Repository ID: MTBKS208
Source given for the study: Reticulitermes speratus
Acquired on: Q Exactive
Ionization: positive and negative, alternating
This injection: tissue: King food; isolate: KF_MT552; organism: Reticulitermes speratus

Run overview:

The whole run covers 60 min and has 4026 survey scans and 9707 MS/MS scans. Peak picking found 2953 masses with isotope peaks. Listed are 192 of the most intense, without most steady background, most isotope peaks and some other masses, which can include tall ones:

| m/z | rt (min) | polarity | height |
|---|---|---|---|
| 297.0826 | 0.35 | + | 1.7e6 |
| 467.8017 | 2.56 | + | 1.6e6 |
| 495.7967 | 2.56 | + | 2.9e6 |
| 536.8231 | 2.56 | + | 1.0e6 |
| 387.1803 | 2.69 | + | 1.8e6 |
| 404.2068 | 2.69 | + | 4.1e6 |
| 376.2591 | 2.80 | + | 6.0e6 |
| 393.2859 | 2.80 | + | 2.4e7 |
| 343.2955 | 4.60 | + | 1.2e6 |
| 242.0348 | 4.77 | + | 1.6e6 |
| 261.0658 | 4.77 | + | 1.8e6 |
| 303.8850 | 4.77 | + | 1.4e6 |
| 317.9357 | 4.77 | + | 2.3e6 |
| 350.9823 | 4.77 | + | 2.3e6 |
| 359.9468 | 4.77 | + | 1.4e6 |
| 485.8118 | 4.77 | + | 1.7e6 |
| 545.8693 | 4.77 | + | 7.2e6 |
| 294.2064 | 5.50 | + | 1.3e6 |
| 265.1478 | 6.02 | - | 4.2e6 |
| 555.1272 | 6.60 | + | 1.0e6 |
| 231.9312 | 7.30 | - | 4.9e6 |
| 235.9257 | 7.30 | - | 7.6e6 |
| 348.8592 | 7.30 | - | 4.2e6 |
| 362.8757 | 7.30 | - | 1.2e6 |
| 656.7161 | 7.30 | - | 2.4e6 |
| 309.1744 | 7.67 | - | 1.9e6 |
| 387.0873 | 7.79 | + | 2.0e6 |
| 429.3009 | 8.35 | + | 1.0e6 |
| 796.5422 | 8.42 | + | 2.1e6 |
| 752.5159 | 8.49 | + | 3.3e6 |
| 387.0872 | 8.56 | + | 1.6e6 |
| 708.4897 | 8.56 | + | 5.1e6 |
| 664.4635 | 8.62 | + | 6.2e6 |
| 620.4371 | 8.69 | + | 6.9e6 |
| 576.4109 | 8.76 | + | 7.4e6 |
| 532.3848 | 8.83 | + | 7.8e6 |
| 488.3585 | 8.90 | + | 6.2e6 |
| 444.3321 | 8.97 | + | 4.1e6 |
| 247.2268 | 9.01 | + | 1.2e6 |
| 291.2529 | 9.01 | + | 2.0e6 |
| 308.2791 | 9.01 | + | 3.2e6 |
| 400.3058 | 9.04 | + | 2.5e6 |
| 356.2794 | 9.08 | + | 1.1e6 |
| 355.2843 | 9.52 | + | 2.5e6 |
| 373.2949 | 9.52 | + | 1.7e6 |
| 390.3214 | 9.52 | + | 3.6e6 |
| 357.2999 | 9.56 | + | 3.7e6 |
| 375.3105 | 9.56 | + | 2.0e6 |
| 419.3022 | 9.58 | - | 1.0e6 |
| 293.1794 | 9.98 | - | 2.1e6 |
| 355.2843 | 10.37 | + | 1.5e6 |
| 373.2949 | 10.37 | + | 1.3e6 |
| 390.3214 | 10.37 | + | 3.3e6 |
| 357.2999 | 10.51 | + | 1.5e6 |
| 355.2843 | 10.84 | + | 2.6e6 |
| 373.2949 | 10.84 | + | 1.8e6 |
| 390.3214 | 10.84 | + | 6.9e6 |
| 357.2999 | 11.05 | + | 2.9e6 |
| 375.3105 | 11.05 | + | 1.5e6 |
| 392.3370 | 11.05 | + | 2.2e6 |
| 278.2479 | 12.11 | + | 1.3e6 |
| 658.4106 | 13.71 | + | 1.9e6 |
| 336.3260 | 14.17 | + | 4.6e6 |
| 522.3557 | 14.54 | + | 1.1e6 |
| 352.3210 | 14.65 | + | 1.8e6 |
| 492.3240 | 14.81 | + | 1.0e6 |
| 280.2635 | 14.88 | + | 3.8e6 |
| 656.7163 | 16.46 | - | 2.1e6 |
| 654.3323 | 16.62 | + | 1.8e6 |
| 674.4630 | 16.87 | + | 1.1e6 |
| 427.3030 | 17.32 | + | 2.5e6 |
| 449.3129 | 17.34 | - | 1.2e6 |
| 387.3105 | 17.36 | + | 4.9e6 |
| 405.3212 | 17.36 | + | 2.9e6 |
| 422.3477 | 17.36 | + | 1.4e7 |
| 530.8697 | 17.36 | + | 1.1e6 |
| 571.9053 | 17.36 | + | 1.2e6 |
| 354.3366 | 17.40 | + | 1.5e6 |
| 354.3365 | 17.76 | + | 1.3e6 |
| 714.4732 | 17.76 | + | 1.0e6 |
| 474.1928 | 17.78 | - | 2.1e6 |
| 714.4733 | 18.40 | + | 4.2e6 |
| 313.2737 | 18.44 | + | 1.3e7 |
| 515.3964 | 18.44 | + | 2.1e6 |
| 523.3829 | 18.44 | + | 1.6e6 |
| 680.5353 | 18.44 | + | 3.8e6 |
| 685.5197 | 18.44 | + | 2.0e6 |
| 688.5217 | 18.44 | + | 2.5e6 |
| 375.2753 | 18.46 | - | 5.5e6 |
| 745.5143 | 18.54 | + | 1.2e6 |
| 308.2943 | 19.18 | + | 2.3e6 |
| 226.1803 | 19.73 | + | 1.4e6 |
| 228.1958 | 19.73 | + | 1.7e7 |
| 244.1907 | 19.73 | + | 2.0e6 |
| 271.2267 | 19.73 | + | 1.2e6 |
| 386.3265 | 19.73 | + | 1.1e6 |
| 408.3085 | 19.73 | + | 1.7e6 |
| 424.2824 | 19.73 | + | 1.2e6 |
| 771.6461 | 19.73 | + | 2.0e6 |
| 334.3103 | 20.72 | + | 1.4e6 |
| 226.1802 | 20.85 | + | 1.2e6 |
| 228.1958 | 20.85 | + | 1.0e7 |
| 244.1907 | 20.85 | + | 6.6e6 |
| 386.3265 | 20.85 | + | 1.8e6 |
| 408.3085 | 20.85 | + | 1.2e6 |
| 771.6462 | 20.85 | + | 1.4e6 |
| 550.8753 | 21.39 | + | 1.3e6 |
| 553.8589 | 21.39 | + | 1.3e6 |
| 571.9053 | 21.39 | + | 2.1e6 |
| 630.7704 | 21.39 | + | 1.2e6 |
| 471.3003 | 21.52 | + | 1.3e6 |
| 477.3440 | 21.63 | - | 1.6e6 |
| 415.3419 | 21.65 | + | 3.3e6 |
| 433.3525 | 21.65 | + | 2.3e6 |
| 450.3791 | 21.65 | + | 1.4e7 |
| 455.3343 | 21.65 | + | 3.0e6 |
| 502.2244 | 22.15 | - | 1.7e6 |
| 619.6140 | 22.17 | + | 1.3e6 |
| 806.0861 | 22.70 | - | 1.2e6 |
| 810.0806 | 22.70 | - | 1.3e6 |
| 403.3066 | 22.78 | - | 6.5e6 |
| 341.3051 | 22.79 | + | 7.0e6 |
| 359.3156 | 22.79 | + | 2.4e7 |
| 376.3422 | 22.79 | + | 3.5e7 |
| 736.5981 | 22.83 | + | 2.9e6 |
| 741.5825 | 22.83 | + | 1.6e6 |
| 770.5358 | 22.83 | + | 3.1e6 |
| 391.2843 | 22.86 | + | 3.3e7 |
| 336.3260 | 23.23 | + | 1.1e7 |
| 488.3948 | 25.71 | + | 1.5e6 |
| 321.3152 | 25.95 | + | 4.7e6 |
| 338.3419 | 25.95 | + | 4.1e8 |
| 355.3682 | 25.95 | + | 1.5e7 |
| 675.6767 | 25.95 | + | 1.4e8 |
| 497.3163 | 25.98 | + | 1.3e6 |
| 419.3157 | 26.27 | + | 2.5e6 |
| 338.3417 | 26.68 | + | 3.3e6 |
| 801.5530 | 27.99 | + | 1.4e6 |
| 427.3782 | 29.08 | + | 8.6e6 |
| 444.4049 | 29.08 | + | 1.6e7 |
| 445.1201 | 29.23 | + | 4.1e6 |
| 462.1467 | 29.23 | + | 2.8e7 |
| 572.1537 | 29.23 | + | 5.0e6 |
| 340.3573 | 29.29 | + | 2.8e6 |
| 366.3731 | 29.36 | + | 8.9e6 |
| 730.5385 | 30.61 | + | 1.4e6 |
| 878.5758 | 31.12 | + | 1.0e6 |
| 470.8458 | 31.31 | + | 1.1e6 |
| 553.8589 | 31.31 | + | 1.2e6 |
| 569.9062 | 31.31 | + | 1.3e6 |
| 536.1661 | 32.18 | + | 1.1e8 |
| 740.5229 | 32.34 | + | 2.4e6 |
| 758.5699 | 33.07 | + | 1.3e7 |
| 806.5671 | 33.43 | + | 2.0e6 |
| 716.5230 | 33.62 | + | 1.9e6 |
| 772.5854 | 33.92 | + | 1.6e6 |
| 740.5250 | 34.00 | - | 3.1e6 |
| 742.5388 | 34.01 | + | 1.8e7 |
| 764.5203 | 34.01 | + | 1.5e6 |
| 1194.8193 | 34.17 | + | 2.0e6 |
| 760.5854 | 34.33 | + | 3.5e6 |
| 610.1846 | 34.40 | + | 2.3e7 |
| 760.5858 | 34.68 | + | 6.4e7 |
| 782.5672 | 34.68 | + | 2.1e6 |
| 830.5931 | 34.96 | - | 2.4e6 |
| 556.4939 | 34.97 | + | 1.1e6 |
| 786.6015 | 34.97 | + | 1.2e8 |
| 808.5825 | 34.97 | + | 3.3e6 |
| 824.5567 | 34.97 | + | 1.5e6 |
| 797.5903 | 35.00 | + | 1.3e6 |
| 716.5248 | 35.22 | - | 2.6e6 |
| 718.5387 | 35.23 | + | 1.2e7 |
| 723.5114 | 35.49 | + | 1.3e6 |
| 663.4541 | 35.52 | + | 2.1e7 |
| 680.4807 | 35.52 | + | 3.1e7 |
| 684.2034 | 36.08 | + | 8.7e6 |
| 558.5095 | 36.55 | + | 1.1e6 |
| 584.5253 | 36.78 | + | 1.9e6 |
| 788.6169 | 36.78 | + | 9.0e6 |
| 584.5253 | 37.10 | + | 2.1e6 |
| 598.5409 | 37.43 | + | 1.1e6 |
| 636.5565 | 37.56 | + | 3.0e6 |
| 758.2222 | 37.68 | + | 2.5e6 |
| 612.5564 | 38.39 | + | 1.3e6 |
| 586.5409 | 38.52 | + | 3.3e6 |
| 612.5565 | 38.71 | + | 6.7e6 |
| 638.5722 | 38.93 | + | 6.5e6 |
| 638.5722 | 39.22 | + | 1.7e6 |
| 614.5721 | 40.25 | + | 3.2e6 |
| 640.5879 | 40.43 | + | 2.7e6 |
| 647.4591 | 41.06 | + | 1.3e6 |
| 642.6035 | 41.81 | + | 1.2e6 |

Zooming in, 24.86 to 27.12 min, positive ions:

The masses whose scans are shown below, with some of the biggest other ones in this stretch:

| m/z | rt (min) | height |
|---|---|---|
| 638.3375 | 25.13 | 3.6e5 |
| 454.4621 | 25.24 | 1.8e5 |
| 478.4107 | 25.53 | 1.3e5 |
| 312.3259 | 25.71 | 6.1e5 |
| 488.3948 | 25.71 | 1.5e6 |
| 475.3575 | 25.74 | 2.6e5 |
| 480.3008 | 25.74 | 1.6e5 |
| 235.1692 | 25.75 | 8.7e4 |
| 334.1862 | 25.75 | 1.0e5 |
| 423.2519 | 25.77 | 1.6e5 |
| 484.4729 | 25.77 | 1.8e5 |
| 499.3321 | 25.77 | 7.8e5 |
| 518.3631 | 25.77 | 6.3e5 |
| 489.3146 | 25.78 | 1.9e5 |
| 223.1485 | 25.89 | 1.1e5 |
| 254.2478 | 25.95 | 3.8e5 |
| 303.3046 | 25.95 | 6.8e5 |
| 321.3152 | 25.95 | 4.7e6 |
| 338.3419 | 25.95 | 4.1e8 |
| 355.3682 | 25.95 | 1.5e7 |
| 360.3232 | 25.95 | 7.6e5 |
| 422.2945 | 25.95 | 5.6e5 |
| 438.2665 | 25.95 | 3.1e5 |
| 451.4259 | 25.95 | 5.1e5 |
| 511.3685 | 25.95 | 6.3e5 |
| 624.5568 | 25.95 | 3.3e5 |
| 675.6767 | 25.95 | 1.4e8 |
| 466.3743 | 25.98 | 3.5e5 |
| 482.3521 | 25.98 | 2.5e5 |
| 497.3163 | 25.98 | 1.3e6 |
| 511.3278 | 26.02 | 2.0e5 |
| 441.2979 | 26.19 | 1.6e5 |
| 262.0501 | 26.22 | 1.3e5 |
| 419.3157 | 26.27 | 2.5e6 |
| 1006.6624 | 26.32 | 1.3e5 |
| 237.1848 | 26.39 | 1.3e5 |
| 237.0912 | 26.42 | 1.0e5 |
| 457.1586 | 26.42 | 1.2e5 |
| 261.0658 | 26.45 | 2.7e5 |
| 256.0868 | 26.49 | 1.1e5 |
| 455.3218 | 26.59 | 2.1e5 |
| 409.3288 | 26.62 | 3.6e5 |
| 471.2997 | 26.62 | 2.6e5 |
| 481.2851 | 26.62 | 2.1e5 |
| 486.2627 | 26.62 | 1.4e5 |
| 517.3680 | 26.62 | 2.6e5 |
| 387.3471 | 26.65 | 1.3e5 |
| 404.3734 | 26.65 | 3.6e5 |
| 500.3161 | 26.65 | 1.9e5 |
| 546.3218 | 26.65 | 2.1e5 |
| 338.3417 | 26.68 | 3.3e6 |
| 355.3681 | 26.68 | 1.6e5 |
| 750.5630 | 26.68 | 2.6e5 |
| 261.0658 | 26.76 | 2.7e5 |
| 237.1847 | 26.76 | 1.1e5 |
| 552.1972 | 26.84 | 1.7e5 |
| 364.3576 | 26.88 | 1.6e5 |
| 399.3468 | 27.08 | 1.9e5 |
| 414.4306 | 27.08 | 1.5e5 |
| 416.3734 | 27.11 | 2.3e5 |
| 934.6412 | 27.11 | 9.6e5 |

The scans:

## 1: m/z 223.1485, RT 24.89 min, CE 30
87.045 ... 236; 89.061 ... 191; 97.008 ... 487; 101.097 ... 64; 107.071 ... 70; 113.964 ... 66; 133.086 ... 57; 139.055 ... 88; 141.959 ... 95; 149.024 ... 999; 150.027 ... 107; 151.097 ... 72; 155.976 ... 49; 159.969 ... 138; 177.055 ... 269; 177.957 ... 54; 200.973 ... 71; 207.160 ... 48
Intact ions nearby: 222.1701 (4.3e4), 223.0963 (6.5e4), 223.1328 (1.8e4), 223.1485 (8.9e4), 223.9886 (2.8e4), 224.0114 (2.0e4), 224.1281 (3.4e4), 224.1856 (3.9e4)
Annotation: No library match. Formula: undetermined. The spectrum may be mixed.

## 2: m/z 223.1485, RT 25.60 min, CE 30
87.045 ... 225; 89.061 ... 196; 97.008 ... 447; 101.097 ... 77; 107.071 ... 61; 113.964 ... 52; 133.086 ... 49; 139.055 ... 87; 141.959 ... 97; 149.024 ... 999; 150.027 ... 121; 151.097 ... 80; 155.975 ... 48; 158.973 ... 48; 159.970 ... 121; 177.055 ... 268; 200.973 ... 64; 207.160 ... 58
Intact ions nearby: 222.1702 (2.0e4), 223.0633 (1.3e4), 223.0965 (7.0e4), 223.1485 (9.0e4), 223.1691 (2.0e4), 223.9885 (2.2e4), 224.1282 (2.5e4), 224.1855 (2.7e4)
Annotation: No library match. Formula: undetermined. The spectrum may be mixed.

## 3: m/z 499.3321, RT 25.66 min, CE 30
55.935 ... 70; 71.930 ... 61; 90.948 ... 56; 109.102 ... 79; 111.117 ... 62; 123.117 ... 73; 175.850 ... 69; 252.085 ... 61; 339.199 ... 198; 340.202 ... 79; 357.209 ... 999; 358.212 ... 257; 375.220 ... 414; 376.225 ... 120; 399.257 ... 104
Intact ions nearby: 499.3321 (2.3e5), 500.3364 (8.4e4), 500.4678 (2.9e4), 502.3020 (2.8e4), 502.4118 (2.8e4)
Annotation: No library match. Candidate ion formulas, none certain: C33H43N2O2+, score 0.55. If right, neutral C33H42N2O2, [M+H]+. Under C33H43N2O2+: fragments: 123.117 C9H15+, 111.117 C8H15+, 109.102 C8H13+.

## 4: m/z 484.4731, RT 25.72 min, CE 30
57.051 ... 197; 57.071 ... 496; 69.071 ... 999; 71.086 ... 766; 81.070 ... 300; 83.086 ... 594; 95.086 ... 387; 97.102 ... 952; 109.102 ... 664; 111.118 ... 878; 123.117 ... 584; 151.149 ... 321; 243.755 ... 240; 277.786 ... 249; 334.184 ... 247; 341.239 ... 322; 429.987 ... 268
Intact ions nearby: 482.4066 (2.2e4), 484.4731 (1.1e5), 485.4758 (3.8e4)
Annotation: Tentative composition C30H62NO3+. Estimated probability 0.73.
Peaks: 151.149 C11H19+; 123.117 C9H15+; 111.118 C8H15+; 109.102 C8H13+; 97.102 C7H13+; 95.086 C7H11+; 83.086 C6H11+; 81.070 C6H9+; 71.086 C5H11+; 69.071 C5H9+; 57.071 C4H9+

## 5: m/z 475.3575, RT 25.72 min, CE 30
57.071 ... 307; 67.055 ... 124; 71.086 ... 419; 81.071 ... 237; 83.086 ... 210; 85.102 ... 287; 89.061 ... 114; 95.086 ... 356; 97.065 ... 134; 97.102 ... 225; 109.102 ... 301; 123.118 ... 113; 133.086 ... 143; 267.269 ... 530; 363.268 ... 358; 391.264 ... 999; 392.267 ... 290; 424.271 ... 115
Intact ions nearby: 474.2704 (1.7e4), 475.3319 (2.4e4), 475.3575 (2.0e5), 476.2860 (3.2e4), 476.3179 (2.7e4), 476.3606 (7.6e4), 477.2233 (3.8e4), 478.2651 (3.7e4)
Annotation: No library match. Formula: undetermined.

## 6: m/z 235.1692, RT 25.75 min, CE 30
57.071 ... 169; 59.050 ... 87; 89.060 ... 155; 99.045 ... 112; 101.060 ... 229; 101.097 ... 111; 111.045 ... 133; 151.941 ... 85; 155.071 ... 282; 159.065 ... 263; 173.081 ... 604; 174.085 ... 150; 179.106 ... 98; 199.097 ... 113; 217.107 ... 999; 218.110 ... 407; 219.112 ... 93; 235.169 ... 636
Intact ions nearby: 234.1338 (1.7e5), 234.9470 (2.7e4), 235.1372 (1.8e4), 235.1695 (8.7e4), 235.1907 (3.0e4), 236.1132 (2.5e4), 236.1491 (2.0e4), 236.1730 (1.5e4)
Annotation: Tentative composition C15H23O2+. This spectrum alone may not be enough to confirm it. Much of the strong signal is not assigned to this ion.

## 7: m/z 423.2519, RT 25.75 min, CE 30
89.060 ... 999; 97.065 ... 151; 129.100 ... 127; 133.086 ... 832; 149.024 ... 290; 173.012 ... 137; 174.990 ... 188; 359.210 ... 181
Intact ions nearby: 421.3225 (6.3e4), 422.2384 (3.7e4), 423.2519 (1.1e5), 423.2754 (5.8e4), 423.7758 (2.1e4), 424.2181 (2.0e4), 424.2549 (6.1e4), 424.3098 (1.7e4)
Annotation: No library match. Formula: undetermined.

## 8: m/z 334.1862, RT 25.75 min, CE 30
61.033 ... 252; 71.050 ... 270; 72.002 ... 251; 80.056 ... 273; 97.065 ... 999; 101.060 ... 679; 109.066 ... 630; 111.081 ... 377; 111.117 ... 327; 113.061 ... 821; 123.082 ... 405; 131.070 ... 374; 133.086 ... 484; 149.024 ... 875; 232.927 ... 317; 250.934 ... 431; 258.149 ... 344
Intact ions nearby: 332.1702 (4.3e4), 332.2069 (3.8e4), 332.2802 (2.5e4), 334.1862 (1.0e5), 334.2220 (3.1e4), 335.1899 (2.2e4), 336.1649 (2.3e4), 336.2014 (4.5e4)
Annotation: Tentative composition C15H28NO7+. This spectrum alone may not be enough to confirm it. Estimated probability 0.82.
Peaks: 149.024 C8H5O3+; 133.086 C6H13O3+; 131.070 C6H11O3+; 123.082 C8H11O+; 113.061 C6H9O2+; 111.117 C8H15+; 111.081 C7H11O+; 109.066 C7H9O+; 101.060 C5H9O2+; 97.065 C6H9O+; 71.050 C4H7O+

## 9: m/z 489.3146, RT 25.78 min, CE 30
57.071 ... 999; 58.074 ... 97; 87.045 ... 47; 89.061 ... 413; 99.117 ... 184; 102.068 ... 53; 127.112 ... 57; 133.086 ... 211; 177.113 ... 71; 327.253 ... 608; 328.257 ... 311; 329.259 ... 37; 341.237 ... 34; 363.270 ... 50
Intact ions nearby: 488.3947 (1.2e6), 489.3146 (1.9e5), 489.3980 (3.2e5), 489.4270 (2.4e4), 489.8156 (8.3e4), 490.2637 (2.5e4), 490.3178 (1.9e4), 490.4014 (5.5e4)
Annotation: Reads as multiply charged ion. This ion alone may not settle the call. Estimated probability 0.90. The spectrum may be mixed.

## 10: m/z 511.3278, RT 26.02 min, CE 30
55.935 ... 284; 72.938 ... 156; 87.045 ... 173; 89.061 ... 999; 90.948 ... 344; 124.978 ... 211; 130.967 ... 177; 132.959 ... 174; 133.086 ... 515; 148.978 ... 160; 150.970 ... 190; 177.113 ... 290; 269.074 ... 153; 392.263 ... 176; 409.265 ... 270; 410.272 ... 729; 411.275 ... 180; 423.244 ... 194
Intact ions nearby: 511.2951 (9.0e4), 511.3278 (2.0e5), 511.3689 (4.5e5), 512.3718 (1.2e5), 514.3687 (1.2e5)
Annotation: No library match. Formula: undetermined. The spectrum may be mixed.

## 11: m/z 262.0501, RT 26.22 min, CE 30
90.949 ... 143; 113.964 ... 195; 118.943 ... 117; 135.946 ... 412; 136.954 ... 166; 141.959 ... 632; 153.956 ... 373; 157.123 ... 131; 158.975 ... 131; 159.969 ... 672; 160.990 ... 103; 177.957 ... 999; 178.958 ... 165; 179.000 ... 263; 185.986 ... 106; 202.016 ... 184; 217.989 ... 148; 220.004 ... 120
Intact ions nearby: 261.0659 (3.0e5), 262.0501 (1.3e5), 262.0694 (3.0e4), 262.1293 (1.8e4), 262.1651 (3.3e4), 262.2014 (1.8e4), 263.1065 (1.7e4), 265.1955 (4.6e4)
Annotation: Reads as inorganic or metal-containing ion. Estimated probability 0.80.

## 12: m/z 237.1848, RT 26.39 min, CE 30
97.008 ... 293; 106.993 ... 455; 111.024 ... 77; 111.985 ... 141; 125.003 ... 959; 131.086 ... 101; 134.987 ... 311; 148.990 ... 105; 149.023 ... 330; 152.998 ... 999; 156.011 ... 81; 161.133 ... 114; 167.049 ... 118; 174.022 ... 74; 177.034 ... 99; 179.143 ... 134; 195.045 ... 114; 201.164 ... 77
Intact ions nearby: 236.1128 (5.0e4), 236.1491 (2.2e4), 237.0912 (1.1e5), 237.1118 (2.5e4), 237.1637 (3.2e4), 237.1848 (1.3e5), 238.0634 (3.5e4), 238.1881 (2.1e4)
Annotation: Tentative composition C15H25O2+. This spectrum alone may not be enough to confirm it. Much of the strong signal is not assigned to this ion. The spectrum may be mixed.

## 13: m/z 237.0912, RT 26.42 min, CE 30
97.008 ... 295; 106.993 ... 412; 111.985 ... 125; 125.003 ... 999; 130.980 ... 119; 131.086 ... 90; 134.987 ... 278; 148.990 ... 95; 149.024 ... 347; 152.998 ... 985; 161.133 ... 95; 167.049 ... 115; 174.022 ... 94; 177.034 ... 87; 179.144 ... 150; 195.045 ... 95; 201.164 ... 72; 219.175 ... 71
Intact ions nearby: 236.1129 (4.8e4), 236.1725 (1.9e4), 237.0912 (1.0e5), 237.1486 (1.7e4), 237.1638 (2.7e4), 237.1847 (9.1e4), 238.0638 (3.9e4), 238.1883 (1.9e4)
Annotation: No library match. Formula: undetermined. The spectrum may be mixed.

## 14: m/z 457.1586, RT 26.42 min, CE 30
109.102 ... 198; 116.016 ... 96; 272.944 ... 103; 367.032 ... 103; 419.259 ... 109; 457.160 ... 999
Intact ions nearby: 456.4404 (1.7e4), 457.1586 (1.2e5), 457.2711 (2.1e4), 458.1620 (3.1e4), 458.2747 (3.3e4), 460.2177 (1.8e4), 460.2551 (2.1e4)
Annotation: Tentative composition C21H26N2NaO8+. This ion alone may not settle the call.

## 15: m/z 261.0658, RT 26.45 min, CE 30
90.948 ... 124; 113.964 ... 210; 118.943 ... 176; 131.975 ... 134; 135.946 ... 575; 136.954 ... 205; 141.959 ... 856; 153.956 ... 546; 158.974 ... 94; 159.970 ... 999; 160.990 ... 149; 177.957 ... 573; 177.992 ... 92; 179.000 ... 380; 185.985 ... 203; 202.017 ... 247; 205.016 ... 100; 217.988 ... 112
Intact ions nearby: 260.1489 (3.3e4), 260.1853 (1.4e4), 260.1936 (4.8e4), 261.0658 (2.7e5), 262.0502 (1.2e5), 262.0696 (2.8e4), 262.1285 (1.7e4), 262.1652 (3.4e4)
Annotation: Likely iron adduct ion: FeC9H19NO4+. Estimated probability 0.83.

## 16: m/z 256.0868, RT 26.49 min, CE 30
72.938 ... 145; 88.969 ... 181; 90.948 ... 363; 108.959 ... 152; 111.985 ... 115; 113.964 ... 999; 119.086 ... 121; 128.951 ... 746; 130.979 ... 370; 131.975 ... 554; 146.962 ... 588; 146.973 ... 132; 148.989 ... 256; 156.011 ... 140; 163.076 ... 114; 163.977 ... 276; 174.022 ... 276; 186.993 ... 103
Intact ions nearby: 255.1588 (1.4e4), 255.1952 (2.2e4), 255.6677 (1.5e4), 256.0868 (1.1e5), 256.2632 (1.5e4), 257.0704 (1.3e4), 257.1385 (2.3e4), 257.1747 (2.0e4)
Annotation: Likely iron adduct ion: FeC10H20N2O2+. Estimated probability 0.95.

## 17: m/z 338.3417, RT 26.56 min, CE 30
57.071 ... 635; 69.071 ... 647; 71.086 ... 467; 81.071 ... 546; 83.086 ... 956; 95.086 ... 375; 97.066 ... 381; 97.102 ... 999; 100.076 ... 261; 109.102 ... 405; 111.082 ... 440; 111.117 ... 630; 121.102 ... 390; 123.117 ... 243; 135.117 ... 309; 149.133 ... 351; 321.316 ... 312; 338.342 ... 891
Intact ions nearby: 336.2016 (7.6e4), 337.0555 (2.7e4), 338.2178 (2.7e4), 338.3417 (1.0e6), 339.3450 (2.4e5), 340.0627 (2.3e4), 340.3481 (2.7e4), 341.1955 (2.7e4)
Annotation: Tentatively the lipid FA 22:1 amide (C22H43NO, [M+H]+). Estimated probability 0.57.
Peaks: 338.342 C22H44NO+ (precursor); 321.316 C22H41O+; 149.133 C11H17+; 135.117 C10H15+; 123.117 C9H15+; 121.102 C9H13+; 111.117 C8H15+; 111.082 C7H11O+; 109.102 C8H13+; 100.076 C5H10NO+; 97.102 C7H13+; 97.066 C6H9O+; 95.086 C7H11+; 83.086 C6H11+; 81.071 C6H9+; 71.086 C5H11+; 69.071 C5H9+; 57.071 C4H9+

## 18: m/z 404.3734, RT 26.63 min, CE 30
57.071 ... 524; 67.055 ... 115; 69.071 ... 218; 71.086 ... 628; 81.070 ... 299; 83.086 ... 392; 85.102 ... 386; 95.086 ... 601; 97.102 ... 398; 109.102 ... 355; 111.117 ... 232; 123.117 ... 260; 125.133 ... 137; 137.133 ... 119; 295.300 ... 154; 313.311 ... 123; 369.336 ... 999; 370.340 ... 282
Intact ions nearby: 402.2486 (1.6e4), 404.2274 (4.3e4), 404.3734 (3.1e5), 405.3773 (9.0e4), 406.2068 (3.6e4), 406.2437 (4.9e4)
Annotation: Ion formula C23H50NO4+; adduct and structure open. Estimated probability 1.00.
Peaks: 313.311 C20H41O2+; 295.300 C20H39O+; 137.133 C10H17+; 125.133 C9H17+; 123.117 C9H15+; 111.117 C8H15+; 109.102 C8H13+; 97.102 C7H13+; 95.086 C7H11+; 85.102 C6H13+; 83.086 C6H11+; 81.070 C6H9+; 71.086 C5H11+; 69.071 C5H9+; 67.055 C5H7+; 57.071 C4H9+

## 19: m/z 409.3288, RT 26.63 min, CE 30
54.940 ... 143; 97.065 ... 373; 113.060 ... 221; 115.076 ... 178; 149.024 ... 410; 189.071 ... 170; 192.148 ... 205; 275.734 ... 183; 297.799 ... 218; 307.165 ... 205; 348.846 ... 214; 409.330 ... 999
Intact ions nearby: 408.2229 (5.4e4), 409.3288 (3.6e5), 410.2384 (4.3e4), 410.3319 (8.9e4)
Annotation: Ion formula C23H46NaO4+; adduct and structure open. This ion alone may not settle the call.

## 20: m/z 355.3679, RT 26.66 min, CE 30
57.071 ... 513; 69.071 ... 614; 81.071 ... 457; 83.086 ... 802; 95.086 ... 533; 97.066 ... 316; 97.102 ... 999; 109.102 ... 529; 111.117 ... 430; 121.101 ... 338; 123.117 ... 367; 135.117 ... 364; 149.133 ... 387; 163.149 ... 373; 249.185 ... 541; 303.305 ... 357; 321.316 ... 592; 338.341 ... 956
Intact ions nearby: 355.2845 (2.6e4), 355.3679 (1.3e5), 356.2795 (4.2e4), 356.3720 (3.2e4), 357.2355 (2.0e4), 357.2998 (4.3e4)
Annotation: Comes out with scan 17, and together they fit one molecule, C22H43NO, as [M+H]+ there and [M+NH4]+ here. Tentatively the lipid FA 22:1 amide (C22H43NO, [M+NH4]+). Estimated probability 0.84.
Peaks: 163.149 C12H19+; 149.133 C11H17+; 135.117 C10H15+; 123.117 C9H15+; 121.101 C9H13+; 111.117 C8H15+; 109.102 C8H13+; 97.102 C7H13+; 97.066 C6H9O+; 95.086 C7H11+; 83.086 C6H11+; 81.071 C6H9+; 69.071 C5H9+; 57.071 C4H9+

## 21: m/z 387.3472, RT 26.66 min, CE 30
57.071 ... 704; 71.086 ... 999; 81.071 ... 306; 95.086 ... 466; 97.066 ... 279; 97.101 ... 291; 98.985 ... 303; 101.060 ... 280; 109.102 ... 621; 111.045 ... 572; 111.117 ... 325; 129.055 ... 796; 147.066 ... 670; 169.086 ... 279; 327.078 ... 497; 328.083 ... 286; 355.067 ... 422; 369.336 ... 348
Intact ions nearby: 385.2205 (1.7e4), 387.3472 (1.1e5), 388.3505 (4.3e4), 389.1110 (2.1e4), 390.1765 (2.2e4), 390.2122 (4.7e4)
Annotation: Appears at about the same time as scan 19, and together they fit one molecule, C23H46O4, as [M+Na]+ there and [M+H]+ here. The ion is then C23H47O4+.
Peaks: 147.066 C6H11O4+; 129.055 C6H9O3+; 111.117 C8H15+; 111.045 C6H7O2+; 109.102 C8H13+; 101.060 C5H9O2+; 97.101 C7H13+; 97.066 C6H9O+; 95.086 C7H11+; 81.071 C6H9+; 71.086 C5H11+; 57.071 C4H9+

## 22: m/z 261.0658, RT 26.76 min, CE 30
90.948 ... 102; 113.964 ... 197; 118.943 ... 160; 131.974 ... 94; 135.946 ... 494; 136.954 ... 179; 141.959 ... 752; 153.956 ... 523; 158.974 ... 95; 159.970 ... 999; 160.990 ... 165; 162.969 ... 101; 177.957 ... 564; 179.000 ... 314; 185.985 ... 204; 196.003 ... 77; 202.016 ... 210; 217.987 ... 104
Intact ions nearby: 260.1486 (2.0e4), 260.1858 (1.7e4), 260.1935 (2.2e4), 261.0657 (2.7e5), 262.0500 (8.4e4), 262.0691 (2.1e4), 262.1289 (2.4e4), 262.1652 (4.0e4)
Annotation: Likely iron adduct ion: FeC9H19NO4+. Estimated probability 0.83.

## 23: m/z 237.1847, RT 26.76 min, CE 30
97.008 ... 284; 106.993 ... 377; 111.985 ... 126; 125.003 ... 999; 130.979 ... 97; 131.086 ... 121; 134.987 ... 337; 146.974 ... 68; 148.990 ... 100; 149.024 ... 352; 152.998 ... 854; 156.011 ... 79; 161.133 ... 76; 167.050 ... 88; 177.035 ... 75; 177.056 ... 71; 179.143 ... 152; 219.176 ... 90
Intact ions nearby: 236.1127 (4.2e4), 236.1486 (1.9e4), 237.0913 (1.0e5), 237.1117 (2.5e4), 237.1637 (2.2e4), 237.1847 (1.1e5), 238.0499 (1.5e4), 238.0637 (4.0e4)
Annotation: Tentative composition C15H25O2+. This spectrum alone may not be enough to confirm it. Much of the strong signal is not assigned to this ion. The spectrum may be mixed.

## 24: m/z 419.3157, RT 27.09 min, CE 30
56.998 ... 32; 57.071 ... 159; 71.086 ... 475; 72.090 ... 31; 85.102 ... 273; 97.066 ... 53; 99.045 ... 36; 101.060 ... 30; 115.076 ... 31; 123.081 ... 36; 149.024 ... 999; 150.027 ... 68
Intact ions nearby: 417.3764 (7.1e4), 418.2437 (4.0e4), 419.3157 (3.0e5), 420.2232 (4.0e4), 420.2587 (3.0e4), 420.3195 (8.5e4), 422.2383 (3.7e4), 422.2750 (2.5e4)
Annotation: Likely formula C26H42O4 ([M+H]+, ion C26H43O4+). Estimated probability 0.98. Likely class: Benzene and substituted derivatives.
Peaks: 149.024 C8H5O3+; 97.066 C6H9O+; 85.102 C6H13+; 71.086 C5H11+; 57.071 C4H9+

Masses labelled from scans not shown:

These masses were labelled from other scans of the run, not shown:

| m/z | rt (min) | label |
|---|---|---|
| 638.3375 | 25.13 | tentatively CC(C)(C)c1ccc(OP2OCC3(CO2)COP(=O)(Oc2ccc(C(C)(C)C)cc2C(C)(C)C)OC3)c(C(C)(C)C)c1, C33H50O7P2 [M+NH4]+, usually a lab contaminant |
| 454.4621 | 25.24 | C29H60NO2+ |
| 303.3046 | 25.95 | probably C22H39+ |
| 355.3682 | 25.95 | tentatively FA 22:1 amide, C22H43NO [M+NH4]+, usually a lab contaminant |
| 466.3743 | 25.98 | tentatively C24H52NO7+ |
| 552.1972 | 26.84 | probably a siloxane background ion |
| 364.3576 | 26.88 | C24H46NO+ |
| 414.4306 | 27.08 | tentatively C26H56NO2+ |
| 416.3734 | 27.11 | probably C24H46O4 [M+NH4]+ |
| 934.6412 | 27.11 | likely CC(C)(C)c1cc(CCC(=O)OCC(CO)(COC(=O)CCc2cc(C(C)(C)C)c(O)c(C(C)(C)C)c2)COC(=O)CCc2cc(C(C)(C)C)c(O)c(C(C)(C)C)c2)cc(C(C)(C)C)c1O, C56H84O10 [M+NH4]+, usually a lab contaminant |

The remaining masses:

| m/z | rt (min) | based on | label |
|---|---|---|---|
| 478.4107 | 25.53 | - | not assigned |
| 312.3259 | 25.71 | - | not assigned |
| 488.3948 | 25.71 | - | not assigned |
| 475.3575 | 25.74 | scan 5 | not assigned |
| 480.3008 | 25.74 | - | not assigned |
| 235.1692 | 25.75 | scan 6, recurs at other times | tentatively C15H23O2+ (the spectrum may be mixed) (perhaps background, or a peak's tail) |
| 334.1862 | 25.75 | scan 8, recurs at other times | tentatively C15H28NO7+ (perhaps background, or a peak's tail) |
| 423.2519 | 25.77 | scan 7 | not assigned |
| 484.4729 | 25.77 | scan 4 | tentatively C30H62NO3+ |
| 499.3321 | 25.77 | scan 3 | not assigned |
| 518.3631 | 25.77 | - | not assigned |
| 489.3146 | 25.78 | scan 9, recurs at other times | probably a multiply charged ion (perhaps background, or a peak's tail) |
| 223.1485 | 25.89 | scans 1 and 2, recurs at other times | not assigned (perhaps background, or a peak's tail) |
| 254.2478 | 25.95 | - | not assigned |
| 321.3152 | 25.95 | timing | probably [M+H-NH3]+ of the molecule that gives 355.3682 (tentatively FA 22:1 amide), usually a lab contaminant |
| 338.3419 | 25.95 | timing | probably [M+H]+ of the molecule that gives 355.3682 (tentatively FA 22:1 amide), usually a lab contaminant |
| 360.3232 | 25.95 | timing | probably [M+Na]+ of the molecule that gives 355.3682 (tentatively FA 22:1 amide), usually a lab contaminant |
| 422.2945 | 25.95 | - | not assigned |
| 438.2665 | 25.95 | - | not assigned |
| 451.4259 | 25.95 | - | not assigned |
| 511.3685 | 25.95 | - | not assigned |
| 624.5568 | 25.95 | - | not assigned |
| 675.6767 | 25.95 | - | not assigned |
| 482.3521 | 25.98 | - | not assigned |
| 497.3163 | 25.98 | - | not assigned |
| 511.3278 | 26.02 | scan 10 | not assigned |
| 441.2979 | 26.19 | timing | probably [M+Na]+ of the molecule that gives 419.3157 (C26H42O4) |
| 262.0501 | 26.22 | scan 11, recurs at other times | probably an inorganic or metal-containing ion (perhaps background, or a peak's tail) |
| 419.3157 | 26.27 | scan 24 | probably C26H42O4 [M+H]+ |
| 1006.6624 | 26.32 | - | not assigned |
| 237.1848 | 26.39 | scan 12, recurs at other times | tentatively C15H25O2+ (the spectrum may be mixed) (perhaps background, or a peak's tail) |
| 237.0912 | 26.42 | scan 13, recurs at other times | not assigned (perhaps background, or a peak's tail) |
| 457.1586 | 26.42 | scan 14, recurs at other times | tentatively C21H26N2NaO8+ (perhaps background, or a peak's tail) |
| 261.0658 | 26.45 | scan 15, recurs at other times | probably an iron adduct ion (perhaps background, or a peak's tail) |
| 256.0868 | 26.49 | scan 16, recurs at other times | probably an iron adduct ion (perhaps background, or a peak's tail) |
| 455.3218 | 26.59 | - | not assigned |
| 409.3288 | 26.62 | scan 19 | probably C23H46NaO4+, which with 387.3471 and 404.3734 fits [M+Na]+ of C23H46O4 |
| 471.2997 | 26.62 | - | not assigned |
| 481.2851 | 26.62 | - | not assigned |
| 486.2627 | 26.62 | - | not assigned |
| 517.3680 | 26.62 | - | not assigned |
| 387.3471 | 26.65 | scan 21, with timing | probably [M+H]+ of the molecule that gives 409.3288 (C23H46O4) |
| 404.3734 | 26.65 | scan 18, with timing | probably [M+NH4]+ of the molecule that gives 409.3288 (C23H46O4) |
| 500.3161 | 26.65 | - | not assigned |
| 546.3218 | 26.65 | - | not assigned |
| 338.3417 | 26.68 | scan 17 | tentatively FA 22:1 amide, C22H43NO [M+H]+, usually a lab contaminant |
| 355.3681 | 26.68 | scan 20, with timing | probably [M+NH4]+ of the molecule that gives 338.3417 (tentatively FA 22:1 amide), usually a lab contaminant |
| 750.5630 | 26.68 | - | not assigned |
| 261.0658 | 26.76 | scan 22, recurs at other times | probably an iron adduct ion (perhaps background, or a peak's tail) |
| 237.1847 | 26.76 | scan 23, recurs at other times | tentatively C15H25O2+ (the spectrum may be mixed) (perhaps background, or a peak's tail) |
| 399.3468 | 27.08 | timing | probably [M+H]+ of the molecule that gives 416.3734 (C24H46O4) |

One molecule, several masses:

- At 25.95 min, 4 masses probably come from one molecule, tentatively FA 22:1 amide (C22H43NO), usually a lab contaminant: 355.3682 [M+NH4]+, 338.3419 [M+H]+, 360.3232 [M+Na]+ and 321.3152 [M+H-NH3]+.
- At 26.27 min, 2 masses probably come from one molecule, C26H42O4: 419.3157 [M+H]+ and 441.2979 [M+Na]+.
- At 26.62 min, 3 masses probably come from one molecule, C23H46O4: 409.3288 [M+Na]+, 387.3471 [M+H]+ and 404.3734 [M+NH4]+.
- At 26.68 min, 2 masses probably come from one molecule, tentatively FA 22:1 amide (C22H43NO), usually a lab contaminant: 338.3417 [M+H]+ and 355.3681 [M+NH4]+.
- At 27.11 min, 2 masses probably come from one molecule, C24H46O4: 416.3734 [M+NH4]+ and 399.3468 [M+H]+.